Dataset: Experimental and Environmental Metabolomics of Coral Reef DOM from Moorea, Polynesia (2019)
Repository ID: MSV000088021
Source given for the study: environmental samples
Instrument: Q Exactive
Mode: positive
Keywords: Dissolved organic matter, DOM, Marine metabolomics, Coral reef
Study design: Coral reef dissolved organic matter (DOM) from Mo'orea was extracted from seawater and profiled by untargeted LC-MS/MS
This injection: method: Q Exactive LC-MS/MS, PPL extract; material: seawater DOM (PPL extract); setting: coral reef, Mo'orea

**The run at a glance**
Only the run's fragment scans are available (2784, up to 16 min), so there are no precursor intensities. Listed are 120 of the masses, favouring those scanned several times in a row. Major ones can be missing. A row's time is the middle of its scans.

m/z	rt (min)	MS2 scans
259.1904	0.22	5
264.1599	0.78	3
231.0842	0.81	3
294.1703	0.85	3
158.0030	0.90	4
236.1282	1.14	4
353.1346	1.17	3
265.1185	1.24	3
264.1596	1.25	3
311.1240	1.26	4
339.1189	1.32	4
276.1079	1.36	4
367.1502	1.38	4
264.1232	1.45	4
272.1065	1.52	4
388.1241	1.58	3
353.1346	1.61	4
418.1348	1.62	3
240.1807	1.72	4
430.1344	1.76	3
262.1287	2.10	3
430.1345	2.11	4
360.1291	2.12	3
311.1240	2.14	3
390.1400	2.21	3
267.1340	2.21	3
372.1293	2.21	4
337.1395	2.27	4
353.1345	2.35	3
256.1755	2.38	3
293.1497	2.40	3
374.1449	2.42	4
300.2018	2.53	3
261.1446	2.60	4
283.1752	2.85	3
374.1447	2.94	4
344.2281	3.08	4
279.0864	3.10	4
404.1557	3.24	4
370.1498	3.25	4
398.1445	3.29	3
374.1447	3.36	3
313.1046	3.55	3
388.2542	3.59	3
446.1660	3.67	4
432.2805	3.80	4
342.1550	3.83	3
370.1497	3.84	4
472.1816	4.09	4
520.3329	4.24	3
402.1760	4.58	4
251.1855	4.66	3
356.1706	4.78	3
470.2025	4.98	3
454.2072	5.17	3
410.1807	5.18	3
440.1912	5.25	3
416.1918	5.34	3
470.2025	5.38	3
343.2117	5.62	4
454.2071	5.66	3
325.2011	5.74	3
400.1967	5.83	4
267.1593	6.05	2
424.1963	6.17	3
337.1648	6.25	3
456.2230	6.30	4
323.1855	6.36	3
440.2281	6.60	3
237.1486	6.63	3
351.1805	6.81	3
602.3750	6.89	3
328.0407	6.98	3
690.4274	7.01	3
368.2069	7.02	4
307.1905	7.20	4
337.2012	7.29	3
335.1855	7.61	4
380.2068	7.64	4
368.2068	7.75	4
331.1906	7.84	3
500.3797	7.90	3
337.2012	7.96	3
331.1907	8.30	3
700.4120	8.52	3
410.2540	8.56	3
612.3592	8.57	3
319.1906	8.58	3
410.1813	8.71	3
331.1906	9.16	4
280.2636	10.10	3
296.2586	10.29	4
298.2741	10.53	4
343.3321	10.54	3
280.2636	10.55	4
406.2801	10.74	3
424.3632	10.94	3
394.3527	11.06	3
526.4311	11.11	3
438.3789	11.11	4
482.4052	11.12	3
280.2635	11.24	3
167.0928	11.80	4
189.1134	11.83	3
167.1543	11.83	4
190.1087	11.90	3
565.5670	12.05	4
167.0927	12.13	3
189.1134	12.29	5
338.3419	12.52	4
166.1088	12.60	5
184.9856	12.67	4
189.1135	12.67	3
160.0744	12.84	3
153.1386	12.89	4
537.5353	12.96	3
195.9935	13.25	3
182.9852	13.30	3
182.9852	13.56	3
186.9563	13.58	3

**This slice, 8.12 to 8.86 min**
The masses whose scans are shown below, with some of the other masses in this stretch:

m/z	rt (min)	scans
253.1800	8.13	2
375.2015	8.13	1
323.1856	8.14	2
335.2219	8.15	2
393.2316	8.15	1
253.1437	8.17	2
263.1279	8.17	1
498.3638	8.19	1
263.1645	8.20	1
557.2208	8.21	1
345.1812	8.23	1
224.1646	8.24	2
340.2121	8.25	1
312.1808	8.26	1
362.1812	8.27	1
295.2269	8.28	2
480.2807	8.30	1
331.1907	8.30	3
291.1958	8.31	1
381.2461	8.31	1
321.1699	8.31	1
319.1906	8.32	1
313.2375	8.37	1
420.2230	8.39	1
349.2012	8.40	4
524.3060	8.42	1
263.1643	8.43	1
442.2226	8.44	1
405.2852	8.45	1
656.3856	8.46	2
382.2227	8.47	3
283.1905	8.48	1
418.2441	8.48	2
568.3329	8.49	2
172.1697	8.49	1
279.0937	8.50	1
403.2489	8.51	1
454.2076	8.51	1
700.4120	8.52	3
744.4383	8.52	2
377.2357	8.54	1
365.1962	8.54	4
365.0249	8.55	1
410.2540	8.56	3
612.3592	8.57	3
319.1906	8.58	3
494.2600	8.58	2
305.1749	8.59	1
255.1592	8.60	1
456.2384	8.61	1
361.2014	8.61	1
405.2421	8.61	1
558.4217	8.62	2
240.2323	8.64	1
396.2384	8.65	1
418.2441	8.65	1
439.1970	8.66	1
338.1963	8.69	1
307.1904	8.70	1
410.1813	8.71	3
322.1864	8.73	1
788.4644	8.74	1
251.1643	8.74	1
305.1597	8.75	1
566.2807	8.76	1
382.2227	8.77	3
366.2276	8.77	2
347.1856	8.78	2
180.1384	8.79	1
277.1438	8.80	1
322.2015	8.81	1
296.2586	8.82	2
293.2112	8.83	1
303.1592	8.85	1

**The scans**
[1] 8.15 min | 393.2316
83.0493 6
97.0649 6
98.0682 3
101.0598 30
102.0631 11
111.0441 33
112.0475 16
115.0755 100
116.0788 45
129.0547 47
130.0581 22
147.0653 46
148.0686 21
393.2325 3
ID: C18H34NO8+; most likely C18H30O8 as [M+NH4]+. No structure assigned. The selected precursor is its M+1 isotope peak. Confidence 0.88.

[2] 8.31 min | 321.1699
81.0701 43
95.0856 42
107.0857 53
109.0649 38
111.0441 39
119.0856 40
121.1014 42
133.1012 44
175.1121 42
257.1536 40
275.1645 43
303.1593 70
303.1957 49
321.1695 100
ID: C18H25O5+; most likely C18H24O5 as [M+H]+. No structure assigned. Confidence 0.79.
Annotated peaks:
- 321.1695 = C18H25O5+ precursor
- 303.1593 = C18H23O4+
- 275.1645 = C17H23O3+
- 257.1536 = C17H21O2+
- 175.1121 = C12H15O+
- 133.1012 = C10H13+
- 121.1014 = C9H13+
- 119.0856 = C9H11+
- 111.0441 = C6H7O2+
- 109.0649 = C7H9O+
- 107.0857 = C8H11+
- 95.0856 = C7H11+
- 81.0701 = C6H9+

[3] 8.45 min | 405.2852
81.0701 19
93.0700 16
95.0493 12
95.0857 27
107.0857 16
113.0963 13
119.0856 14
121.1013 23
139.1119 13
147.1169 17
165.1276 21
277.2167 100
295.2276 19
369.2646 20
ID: Tentatively the lipid MG 18:1;O3 (C21H40O7, [M+H]+). Confidence 0.52.
Annotated peaks:
- 369.2646 = C21H37O5+
- 295.2276 = C18H31O3+
- 277.2167 = C18H29O2+
- 165.1276 = C11H17O+
- 147.1169 = C11H15+
- 139.1119 = C9H15O+
- 121.1013 = C9H13+
- 119.0856 = C9H11+
- 113.0963 = C7H13O+
- 107.0857 = C8H11+
- 95.0857 = C7H11+
- 95.0493 = C6H7O+
- 93.0700 = C7H9+
- 81.0701 = C6H9+

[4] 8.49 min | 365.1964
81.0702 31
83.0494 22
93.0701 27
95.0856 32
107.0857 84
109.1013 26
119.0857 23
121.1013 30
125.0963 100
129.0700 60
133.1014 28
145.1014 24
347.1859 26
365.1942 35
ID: C20H29O6+; most likely C20H28O6 as [M+H]+. No structure assigned. Confidence 0.93.
Annotated peaks:
- 365.1942 = C20H29O6+ precursor
- 347.1859 = C20H27O5+
- 145.1014 = C11H13+
- 133.1014 = C10H13+
- 129.0700 = C10H9+
- 125.0963 = C8H13O+
- 121.1013 = C9H13+
- 119.0857 = C9H11+
- 109.1013 = C8H13+
- 107.0857 = C8H11+
- 95.0856 = C7H11+
- 93.0701 = C7H9+
- 83.0494 = C5H7O+
- 81.0702 = C6H9+

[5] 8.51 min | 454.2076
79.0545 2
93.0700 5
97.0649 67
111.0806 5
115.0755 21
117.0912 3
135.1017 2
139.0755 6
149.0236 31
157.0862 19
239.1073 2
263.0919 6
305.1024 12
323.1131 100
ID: C22H32NO9+; most likely C22H28O9 as [M+NH4]+. No structure assigned. Confidence 0.95.
Annotated peaks:
- 323.1131 = C16H19O7+
- 305.1024 = C16H17O6+
- 263.0919 = C14H15O5+
- 157.0862 = C8H13O3+
- 149.0236 = C8H5O3+
- 139.0755 = C8H11O2+
- 115.0755 = C6H11O2+
- 111.0806 = C7H11O+
- 97.0649 = C6H9O+
- 93.0700 = C7H9+

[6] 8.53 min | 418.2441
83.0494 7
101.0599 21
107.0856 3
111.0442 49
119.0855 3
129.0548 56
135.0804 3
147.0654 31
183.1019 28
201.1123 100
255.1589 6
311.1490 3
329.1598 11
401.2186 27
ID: The ion is C20H36NO8+. Confidence 1.00.
Annotated peaks:
- 401.2186 = C20H33O8+
- 329.1598 = C16H25O7+
- 255.1589 = C14H23O4+
- 201.1123 = C10H17O4+
- 183.1019 = C10H15O3+
- 147.0654 = C6H11O4+
- 129.0548 = C6H9O3+
- 111.0442 = C6H7O2+
- 101.0599 = C5H9O2+
- 83.0494 = C5H7O+

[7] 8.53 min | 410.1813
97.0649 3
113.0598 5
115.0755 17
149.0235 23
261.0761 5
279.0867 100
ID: Best ion formula, uncertain: C20H28NO8+. Confidence 0.83.
Annotated peaks:
- 279.0867 = C14H15O6+
- 261.0761 = C14H13O5+
- 149.0235 = C8H5O3+
- 115.0755 = C6H11O2+
- 113.0598 = C6H9O2+

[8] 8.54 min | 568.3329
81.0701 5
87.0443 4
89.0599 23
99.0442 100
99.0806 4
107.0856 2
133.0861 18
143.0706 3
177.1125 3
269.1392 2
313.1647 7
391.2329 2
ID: C26H50NO12+; most likely C26H46O12 as [M+NH4]+. No structure assigned. Confidence 0.95.
Annotated peaks:
- 133.0861 = C6H13O3+
- 99.0806 = C6H11O+
- 99.0442 = C5H7O2+
- 89.0599 = C4H9O2+
- 87.0443 = C4H7O2+
- 81.0701 = C6H9+

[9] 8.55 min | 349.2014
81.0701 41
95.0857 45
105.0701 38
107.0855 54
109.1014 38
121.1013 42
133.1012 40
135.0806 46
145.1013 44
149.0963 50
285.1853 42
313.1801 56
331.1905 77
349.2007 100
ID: The ion is C20H29O5+. Confidence 1.00.
Annotated peaks:
- 349.2007 = C20H29O5+ precursor
- 331.1905 = C20H27O4+
- 313.1801 = C20H25O3+
- 285.1853 = C19H25O2+
- 149.0963 = C10H13O+
- 145.1013 = C11H13+
- 135.0806 = C9H11O+
- 133.1012 = C10H13+
- 121.1013 = C9H13+
- 109.1014 = C8H13+
- 107.0855 = C8H11+
- 105.0701 = C8H9+
- 95.0857 = C7H11+
- 81.0701 = C6H9+

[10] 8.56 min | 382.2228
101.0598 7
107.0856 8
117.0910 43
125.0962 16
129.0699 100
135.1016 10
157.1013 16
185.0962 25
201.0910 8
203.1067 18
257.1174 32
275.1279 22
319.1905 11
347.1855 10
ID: C20H32NO6+; most likely C20H28O6 as [M+NH4]+. No structure assigned. Confidence 0.98.
Annotated peaks:
- 347.1855 = C20H27O5+
- 319.1905 = C19H27O4+
- 203.1067 = C13H15O2+
- 201.0910 = C13H13O2+
- 185.0962 = C13H13O+
- 157.1013 = C12H13+
- 135.1016 = C6H15O3+
- 129.0699 = C10H9+
- 125.0962 = C8H13O+
- 117.0910 = C6H13O2+
- 107.0856 = C8H11+
- 101.0598 = C5H9O2+

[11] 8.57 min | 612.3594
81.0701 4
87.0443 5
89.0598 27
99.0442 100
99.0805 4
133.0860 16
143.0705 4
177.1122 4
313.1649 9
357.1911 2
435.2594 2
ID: C28H54NO13+; most likely C28H50O13 as [M+NH4]+. No structure assigned. Confidence 0.99. Likely class: Carboxylic acids and derivatives.
Annotated peaks:
- 313.1649 = C16H25O6+
- 133.0860 = C6H13O3+
- 99.0442 = C5H7O2+
- 89.0598 = C4H9O2+
- 87.0443 = C4H7O2+
- 81.0701 = C6H9+

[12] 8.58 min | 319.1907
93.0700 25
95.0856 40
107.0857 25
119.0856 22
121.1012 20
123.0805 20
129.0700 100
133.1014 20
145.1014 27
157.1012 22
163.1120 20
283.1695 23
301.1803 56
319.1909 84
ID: The ion is C19H27O4+. Confidence 1.00.
Annotated peaks:
- 319.1909 = C19H27O4+ precursor
- 301.1803 = C19H25O3+
- 283.1695 = C19H23O2+
- 163.1120 = C11H15O+
- 157.1012 = C12H13+
- 145.1014 = C11H13+
- 133.1014 = C10H13+
- 129.0700 = C10H9+
- 123.0805 = C8H11O+
- 121.1012 = C9H13+
- 119.0856 = C9H11+
- 107.0857 = C8H11+
- 95.0856 = C7H11+
- 93.0700 = C7H9+

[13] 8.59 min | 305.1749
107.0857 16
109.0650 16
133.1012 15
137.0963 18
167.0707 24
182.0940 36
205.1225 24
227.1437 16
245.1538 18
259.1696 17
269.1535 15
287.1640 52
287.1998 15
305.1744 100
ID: The ion is C18H25O4+. Confidence 0.99.
Annotated peaks:
- 305.1744 = C18H25O4+ precursor
- 287.1640 = C18H23O3+
- 269.1535 = C18H21O2+
- 259.1696 = C17H23O2+
- 245.1538 = C16H21O2+
- 227.1437 = C16H19O+
- 205.1225 = C13H17O2+
- 182.0940 = C10H14O3+•
- 167.0707 = C9H11O3+
- 137.0963 = C9H13O+
- 133.1012 = C10H13+
- 109.0650 = C7H9O+
- 107.0857 = C8H11+

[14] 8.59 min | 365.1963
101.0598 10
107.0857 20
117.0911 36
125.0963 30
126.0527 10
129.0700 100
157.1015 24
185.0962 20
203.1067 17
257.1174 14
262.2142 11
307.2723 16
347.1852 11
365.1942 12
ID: C20H29O6+; most likely C20H28O6 as [M+H]+. No structure assigned. Confidence 0.93.
Annotated peaks:
- 365.1942 = C20H29O6+ precursor
- 347.1852 = C20H27O5+
- 203.1067 = C13H15O2+
- 185.0962 = C13H13O+
- 157.1015 = C12H13+
- 129.0700 = C10H9+
- 125.0963 = C8H13O+
- 117.0911 = C6H13O2+
- 107.0857 = C8H11+
- 101.0598 = C5H9O2+

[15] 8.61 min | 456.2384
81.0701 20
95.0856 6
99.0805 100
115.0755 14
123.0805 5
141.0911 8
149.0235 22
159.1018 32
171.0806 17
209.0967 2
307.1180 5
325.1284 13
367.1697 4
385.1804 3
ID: C26H34NO6+; most likely C26H30O6 as [M+NH4]+. No structure assigned. This scan alone may not settle the call. Confidence 0.91.
Annotated peaks:
- 307.1180 = C16H19O6+
- 171.0806 = C12H11O+
- 159.1018 = C8H15O3+
- 149.0235 = C8H5O3+
- 141.0911 = C8H13O2+
- 123.0805 = C8H11O+
- 115.0755 = C6H11O2+
- 99.0805 = C6H11O+
- 95.0856 = C7H11+
- 81.0701 = C6H9+

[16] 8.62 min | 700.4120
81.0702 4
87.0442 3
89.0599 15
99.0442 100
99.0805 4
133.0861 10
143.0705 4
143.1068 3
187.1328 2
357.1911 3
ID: C32H62NO15+; most likely C32H58O15 as [M+NH4]+. No structure assigned. Confidence 0.99. Likely class: Carboxylic acids and derivatives.
Annotated peaks:
- 133.0861 = C6H13O3+
- 99.0805 = C6H11O+
- 99.0442 = C5H7O2+
- 89.0599 = C4H9O2+

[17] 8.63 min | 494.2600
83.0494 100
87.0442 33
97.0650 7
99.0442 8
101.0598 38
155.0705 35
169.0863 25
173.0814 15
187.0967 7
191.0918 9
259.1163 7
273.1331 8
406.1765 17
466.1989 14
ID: C22H40NO11+; most likely C22H36O11 as [M+NH4]+. No structure assigned. Confidence 0.96. Likely class: Carboxylic acids and derivatives.
Annotated peaks:
- 273.1331 = C13H21O6+
- 191.0918 = C8H15O5+
- 187.0967 = C9H15O4+
- 173.0814 = C8H13O4+
- 169.0863 = C9H13O3+
- 155.0705 = C8H11O3+
- 101.0598 = C5H9O2+
- 99.0442 = C5H7O2+
- 97.0650 = C6H9O+
- 87.0442 = C4H7O2+
- 83.0494 = C5H7O+

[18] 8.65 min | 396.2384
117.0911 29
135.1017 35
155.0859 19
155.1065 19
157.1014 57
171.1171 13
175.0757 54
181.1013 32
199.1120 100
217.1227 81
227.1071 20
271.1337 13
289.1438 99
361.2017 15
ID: C21H34NO6+; most likely C21H30O6 as [M+NH4]+. No structure assigned. Confidence 0.94.
Annotated peaks:
- 361.2017 = C21H29O5+
- 217.1227 = C14H17O2+
- 199.1120 = C14H15O+
- 181.1013 = C14H13+
- 175.0757 = C11H11O2+
- 171.1171 = C13H15+
- 157.1014 = C12H13+
- 155.1065 = C9H15O2+
- 155.0859 = C12H11+
- 135.1017 = C6H15O3+
- 117.0911 = C6H13O2+

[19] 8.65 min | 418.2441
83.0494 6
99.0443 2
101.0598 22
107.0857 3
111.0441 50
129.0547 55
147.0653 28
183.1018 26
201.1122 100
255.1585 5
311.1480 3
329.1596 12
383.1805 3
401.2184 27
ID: The ion is C20H36NO8+. Confidence 1.00.
Annotated peaks:
- 401.2184 = C20H33O8+
- 329.1596 = C16H25O7+
- 255.1585 = C14H23O4+
- 201.1122 = C10H17O4+
- 183.1018 = C10H15O3+
- 147.0653 = C6H11O4+
- 129.0547 = C6H9O3+
- 111.0441 = C6H7O2+
- 101.0598 = C5H9O2+
- 83.0494 = C5H7O+

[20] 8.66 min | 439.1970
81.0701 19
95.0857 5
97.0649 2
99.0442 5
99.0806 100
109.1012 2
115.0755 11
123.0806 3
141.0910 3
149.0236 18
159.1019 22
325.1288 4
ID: Best ion formula, uncertain: C22H31O9+. Confidence 0.65.
Annotated peaks:
- 325.1288 = C16H21O7+
- 159.1019 = C8H15O3+
- 149.0236 = C8H5O3+
- 115.0755 = C6H11O2+
- 99.0806 = C6H11O+
- 99.0442 = C5H7O2+
- 95.0857 = C7H11+
- 81.0701 = C6H9+

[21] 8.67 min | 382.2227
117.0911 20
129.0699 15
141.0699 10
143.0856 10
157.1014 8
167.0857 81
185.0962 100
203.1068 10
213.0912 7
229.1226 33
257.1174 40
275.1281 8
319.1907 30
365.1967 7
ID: C20H32NO6+; most likely C20H28O6 as [M+NH4]+. No structure assigned. Confidence 0.91.
Annotated peaks:
- 365.1967 = C20H29O6+
- 319.1907 = C19H27O4+
- 203.1068 = C13H15O2+
- 185.0962 = C13H13O+
- 167.0857 = C13H11+
- 157.1014 = C12H13+
- 143.0856 = C11H11+
- 141.0699 = C11H9+
- 129.0699 = C10H9+
- 117.0911 = C6H13O2+

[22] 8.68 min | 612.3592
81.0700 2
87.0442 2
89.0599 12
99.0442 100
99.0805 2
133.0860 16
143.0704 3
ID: C28H54NO13+; most likely C28H50O13 as [M+NH4]+. No structure assigned. Confidence 0.99. Likely class: Carboxylic acids and derivatives.
Annotated peaks:
- 133.0860 = C6H13O3+
- 99.0442 = C5H7O2+
- 89.0599 = C4H9O2+

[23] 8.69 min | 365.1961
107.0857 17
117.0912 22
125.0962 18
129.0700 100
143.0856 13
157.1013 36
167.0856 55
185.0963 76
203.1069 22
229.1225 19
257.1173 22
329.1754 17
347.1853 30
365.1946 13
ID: C20H29O6+; most likely C20H28O6 as [M+H]+. No structure assigned. Confidence 0.94.
Annotated peaks:
- 365.1946 = C20H29O6+ precursor
- 347.1853 = C20H27O5+
- 329.1754 = C20H25O4+
- 229.1225 = C15H17O2+
- 203.1069 = C13H15O2+
- 185.0963 = C13H13O+
- 167.0856 = C13H11+
- 157.1013 = C12H13+
- 143.0856 = C11H11+
- 129.0700 = C10H9+
- 125.0962 = C8H13O+
- 117.0912 = C6H13O2+
- 107.0857 = C8H11+

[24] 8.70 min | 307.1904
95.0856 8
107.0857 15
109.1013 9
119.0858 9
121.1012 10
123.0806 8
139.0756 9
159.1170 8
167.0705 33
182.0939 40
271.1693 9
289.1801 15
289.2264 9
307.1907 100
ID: The ion is C18H27O4+. Confidence 1.00.
Annotated peaks:
- 307.1907 = C18H27O4+ precursor
- 289.1801 = C18H25O3+
- 271.1693 = C18H23O2+
- 182.0939 = C10H14O3+•
- 167.0705 = C9H11O3+
- 159.1170 = C12H15+
- 139.0756 = C8H11O2+
- 123.0806 = C8H11O+
- 121.1012 = C9H13+
- 119.0858 = C9H11+
- 109.1013 = C8H13+
- 107.0857 = C8H11+
- 95.0856 = C7H11+

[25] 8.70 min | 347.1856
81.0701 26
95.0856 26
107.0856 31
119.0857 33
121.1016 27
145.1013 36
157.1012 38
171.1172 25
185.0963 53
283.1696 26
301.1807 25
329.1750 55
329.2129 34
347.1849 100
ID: The ion is C20H27O5+. Confidence 0.99.
Annotated peaks:
- 347.1849 = C20H27O5+ precursor
- 329.1750 = C20H25O4+
- 301.1807 = C19H25O3+
- 283.1696 = C19H23O2+
- 185.0963 = C13H13O+
- 171.1172 = C13H15+
- 157.1012 = C12H13+
- 145.1013 = C11H13+
- 121.1016 = C9H13+
- 119.0857 = C9H11+
- 107.0856 = C8H11+
- 95.0856 = C7H11+
- 81.0701 = C6H9+

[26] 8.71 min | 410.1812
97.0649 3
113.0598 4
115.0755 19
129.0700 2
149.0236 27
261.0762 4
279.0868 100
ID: C20H28NO8+; most likely C20H24O8 as [M+NH4]+. No structure assigned. Confidence 0.83.
Annotated peaks:
- 279.0868 = C14H15O6+
- 149.0236 = C8H5O3+
- 115.0755 = C6H11O2+
- 113.0598 = C6H9O2+

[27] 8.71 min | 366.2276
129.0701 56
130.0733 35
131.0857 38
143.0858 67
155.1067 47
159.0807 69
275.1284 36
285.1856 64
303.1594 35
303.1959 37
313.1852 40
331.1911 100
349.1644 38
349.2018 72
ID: C20H32NO5+; most likely C20H28O5 as [M+NH4]+. No structure assigned. Confidence 0.92.
Annotated peaks:
- 349.2018 = C20H29O5+
- 331.1911 = C20H27O4+
- 303.1959 = C19H27O3+
- 303.1594 = C18H23O4+
- 285.1856 = C19H25O2+
- 159.0807 = C11H11O+
- 155.1067 = C9H15O2+
- 143.0858 = C11H11+
- 131.0857 = C10H11+
- 129.0701 = C10H9+

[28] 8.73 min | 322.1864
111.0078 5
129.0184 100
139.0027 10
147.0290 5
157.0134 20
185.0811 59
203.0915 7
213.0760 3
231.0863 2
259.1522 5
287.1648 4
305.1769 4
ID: [M+NH4]+ of C14H24O7; a weak lead is 1,3-Dibutyl citrate, CCCCOC(=O)CC(O)(CC(=O)OCCCC)C(=O)O or something close to it. Confidence 0.51. Likely class: Carboxylic acids and derivatives.
Possible structures for C14H24O7 [M+NH4]+ (probability):
- 1,3-Dibutyl citrate, CCCCOC(=O)CC(O)(CC(=O)OCCCC)C(=O)O: 0.28
- 5-butoxy-3-butoxycarbonyl-3-hydroxy-5-oxopentanoic acid, CCCCOC(=O)CC(O)(CC(=O)O)C(=O)OCCCC: 0.09
- something else: 0.63
Annotated peaks:
- 203.0915 = C9H15O5+
- 157.0134 = C6H5O5+
- 147.0290 = C5H7O5+
- 129.0184 = C5H5O4+
- 111.0078 = C5H3O3+

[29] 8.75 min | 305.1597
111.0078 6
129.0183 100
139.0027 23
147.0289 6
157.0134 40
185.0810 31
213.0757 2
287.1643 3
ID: Appears at about the same time as scan 28, and the two masses fit one molecule, C14H24O7, as [M+NH4]+ there and [M+H]+ here. [M+H]+ of C14H24O7; a weak lead is 1,3-Dibutyl citrate, CCCCOC(=O)CC(O)(CC(=O)OCCCC)C(=O)O or something close to it. Confidence 0.50. Likely class: Carboxylic acids and derivatives.
Annotated peaks:
- 185.0810 = C9H13O4+
- 157.0134 = C6H5O5+
- 147.0289 = C5H7O5+
- 129.0183 = C5H5O4+
- 111.0078 = C5H3O3+

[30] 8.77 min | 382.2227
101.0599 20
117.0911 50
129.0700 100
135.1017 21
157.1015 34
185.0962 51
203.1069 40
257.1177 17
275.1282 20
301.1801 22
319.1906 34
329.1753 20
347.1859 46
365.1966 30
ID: C20H32NO6+; most likely C20H28O6 as [M+NH4]+. No structure assigned. Confidence 0.92.
Annotated peaks:
- 365.1966 = C20H29O6+
- 347.1859 = C20H27O5+
- 329.1753 = C20H25O4+
- 319.1906 = C19H27O4+
- 301.1801 = C19H25O3+
- 203.1069 = C13H15O2+
- 185.0962 = C13H13O+
- 157.1015 = C12H13+
- 135.1017 = C6H15O3+
- 129.0700 = C10H9+
- 117.0911 = C6H13O2+
- 101.0599 = C5H9O2+

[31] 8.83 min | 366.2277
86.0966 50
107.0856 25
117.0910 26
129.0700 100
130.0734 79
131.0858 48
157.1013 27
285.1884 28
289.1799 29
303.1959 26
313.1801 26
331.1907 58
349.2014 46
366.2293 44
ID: The ion is C20H32NO5+. Confidence 1.00.
Annotated peaks:
- 366.2293 = C20H32NO5+ precursor
- 349.2014 = C20H29O5+
- 331.1907 = C20H27O4+
- 313.1801 = C20H25O3+
- 303.1959 = C19H27O3+
- 289.1799 = C18H25O3+
- 157.1013 = C12H13+
- 131.0858 = C10H11+
- 129.0700 = C10H9+
- 117.0910 = C6H13O2+
- 107.0856 = C8H11+

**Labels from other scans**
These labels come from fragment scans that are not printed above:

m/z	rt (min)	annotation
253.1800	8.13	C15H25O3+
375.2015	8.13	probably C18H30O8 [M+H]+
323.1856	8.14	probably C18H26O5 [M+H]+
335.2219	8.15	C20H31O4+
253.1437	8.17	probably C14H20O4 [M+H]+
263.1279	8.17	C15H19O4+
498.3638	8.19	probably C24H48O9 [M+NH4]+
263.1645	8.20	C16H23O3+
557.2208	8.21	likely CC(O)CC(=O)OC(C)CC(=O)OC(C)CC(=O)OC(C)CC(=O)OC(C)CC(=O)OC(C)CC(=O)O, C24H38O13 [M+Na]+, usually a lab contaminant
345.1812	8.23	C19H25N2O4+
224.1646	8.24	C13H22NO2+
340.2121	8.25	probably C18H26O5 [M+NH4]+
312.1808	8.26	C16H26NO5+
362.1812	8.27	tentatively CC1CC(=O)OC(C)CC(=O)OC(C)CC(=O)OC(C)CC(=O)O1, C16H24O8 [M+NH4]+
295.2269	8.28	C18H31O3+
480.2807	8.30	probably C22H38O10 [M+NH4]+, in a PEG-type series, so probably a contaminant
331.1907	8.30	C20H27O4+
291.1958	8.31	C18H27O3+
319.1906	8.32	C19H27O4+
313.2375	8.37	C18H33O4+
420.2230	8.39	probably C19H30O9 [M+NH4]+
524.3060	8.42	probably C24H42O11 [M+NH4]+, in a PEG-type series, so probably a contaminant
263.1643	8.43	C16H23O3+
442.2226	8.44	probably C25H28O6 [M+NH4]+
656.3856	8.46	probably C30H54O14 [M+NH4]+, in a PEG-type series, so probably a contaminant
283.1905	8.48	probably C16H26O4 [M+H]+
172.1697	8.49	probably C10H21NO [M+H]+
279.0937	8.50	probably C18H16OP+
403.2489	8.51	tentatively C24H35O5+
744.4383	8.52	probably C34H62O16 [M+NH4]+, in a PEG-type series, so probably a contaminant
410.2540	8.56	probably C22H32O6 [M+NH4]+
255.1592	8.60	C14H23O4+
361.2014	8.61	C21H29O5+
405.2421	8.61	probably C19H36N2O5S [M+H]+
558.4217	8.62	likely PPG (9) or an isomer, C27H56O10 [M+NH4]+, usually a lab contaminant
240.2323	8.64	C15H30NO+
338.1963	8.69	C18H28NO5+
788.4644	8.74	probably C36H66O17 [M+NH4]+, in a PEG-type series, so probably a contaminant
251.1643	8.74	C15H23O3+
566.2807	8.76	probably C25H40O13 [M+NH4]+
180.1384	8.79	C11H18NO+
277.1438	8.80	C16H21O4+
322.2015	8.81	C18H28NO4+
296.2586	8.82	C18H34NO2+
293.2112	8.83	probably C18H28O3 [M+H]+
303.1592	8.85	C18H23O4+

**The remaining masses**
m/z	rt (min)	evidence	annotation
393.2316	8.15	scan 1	perhaps an isotope peak of C18H34NO8+
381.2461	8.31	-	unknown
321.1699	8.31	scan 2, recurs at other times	probably C18H24O5 [M+H]+ (perhaps background, or a peak's tail)
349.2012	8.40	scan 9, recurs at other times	C20H29O5+ (perhaps background, or a peak's tail)
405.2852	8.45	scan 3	tentatively MG 18:1;O3, C21H40O7 [M+H]+
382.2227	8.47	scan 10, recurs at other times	probably C20H28O6 [M+NH4]+ (perhaps background, or a peak's tail)
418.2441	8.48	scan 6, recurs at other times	C20H36NO8+ (perhaps background, or a peak's tail)
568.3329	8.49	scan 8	probably C26H46O12 [M+NH4]+, in a PEG-type series, so probably a contaminant
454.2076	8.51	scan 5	probably C22H28O9 [M+NH4]+
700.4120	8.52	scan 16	probably C32H58O15 [M+NH4]+, in a PEG-type series, so probably a contaminant
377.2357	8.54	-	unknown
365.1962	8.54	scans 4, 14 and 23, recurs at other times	probably C20H28O6 [M+H]+ (perhaps background, or a peak's tail)
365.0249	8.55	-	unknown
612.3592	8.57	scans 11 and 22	probably C28H50O13 [M+NH4]+, in a PEG-type series, so probably a contaminant
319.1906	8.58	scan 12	C19H27O4+
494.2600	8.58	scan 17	probably C22H36O11 [M+NH4]+
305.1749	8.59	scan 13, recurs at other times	C18H25O4+ (perhaps background, or a peak's tail)
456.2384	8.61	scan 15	probably C26H30O6 [M+NH4]+
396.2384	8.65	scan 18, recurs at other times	probably C21H30O6 [M+NH4]+ (perhaps background, or a peak's tail)
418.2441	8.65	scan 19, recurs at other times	C20H36NO8+ (perhaps background, or a peak's tail)
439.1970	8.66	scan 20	tentatively C22H31O9+
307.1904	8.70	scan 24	C18H27O4+
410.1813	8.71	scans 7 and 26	probably C20H24O8 [M+NH4]+
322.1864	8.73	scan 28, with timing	probably [M+NH4]+ of the molecule that gives 305.1597 (tentatively 1,3-Dibutyl citrate or an isomer), usually a lab contaminant
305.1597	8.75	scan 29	tentatively 1,3-Dibutyl citrate or an isomer, C14H24O7 [M+H]+, usually a lab contaminant
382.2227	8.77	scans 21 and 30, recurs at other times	probably C20H28O6 [M+NH4]+ (perhaps background, or a peak's tail)
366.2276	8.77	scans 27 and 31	probably C20H28O5 [M+NH4]+
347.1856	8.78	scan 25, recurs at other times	C20H27O5+ (perhaps background, or a peak's tail)

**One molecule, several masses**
- At 8.75 min, 2 masses probably come from one molecule, tentatively 1,3-Dibutyl citrate or an isomer (C14H24O7), usually a lab contaminant: 305.1597 [M+H]+ and 322.1864 [M+NH4]+.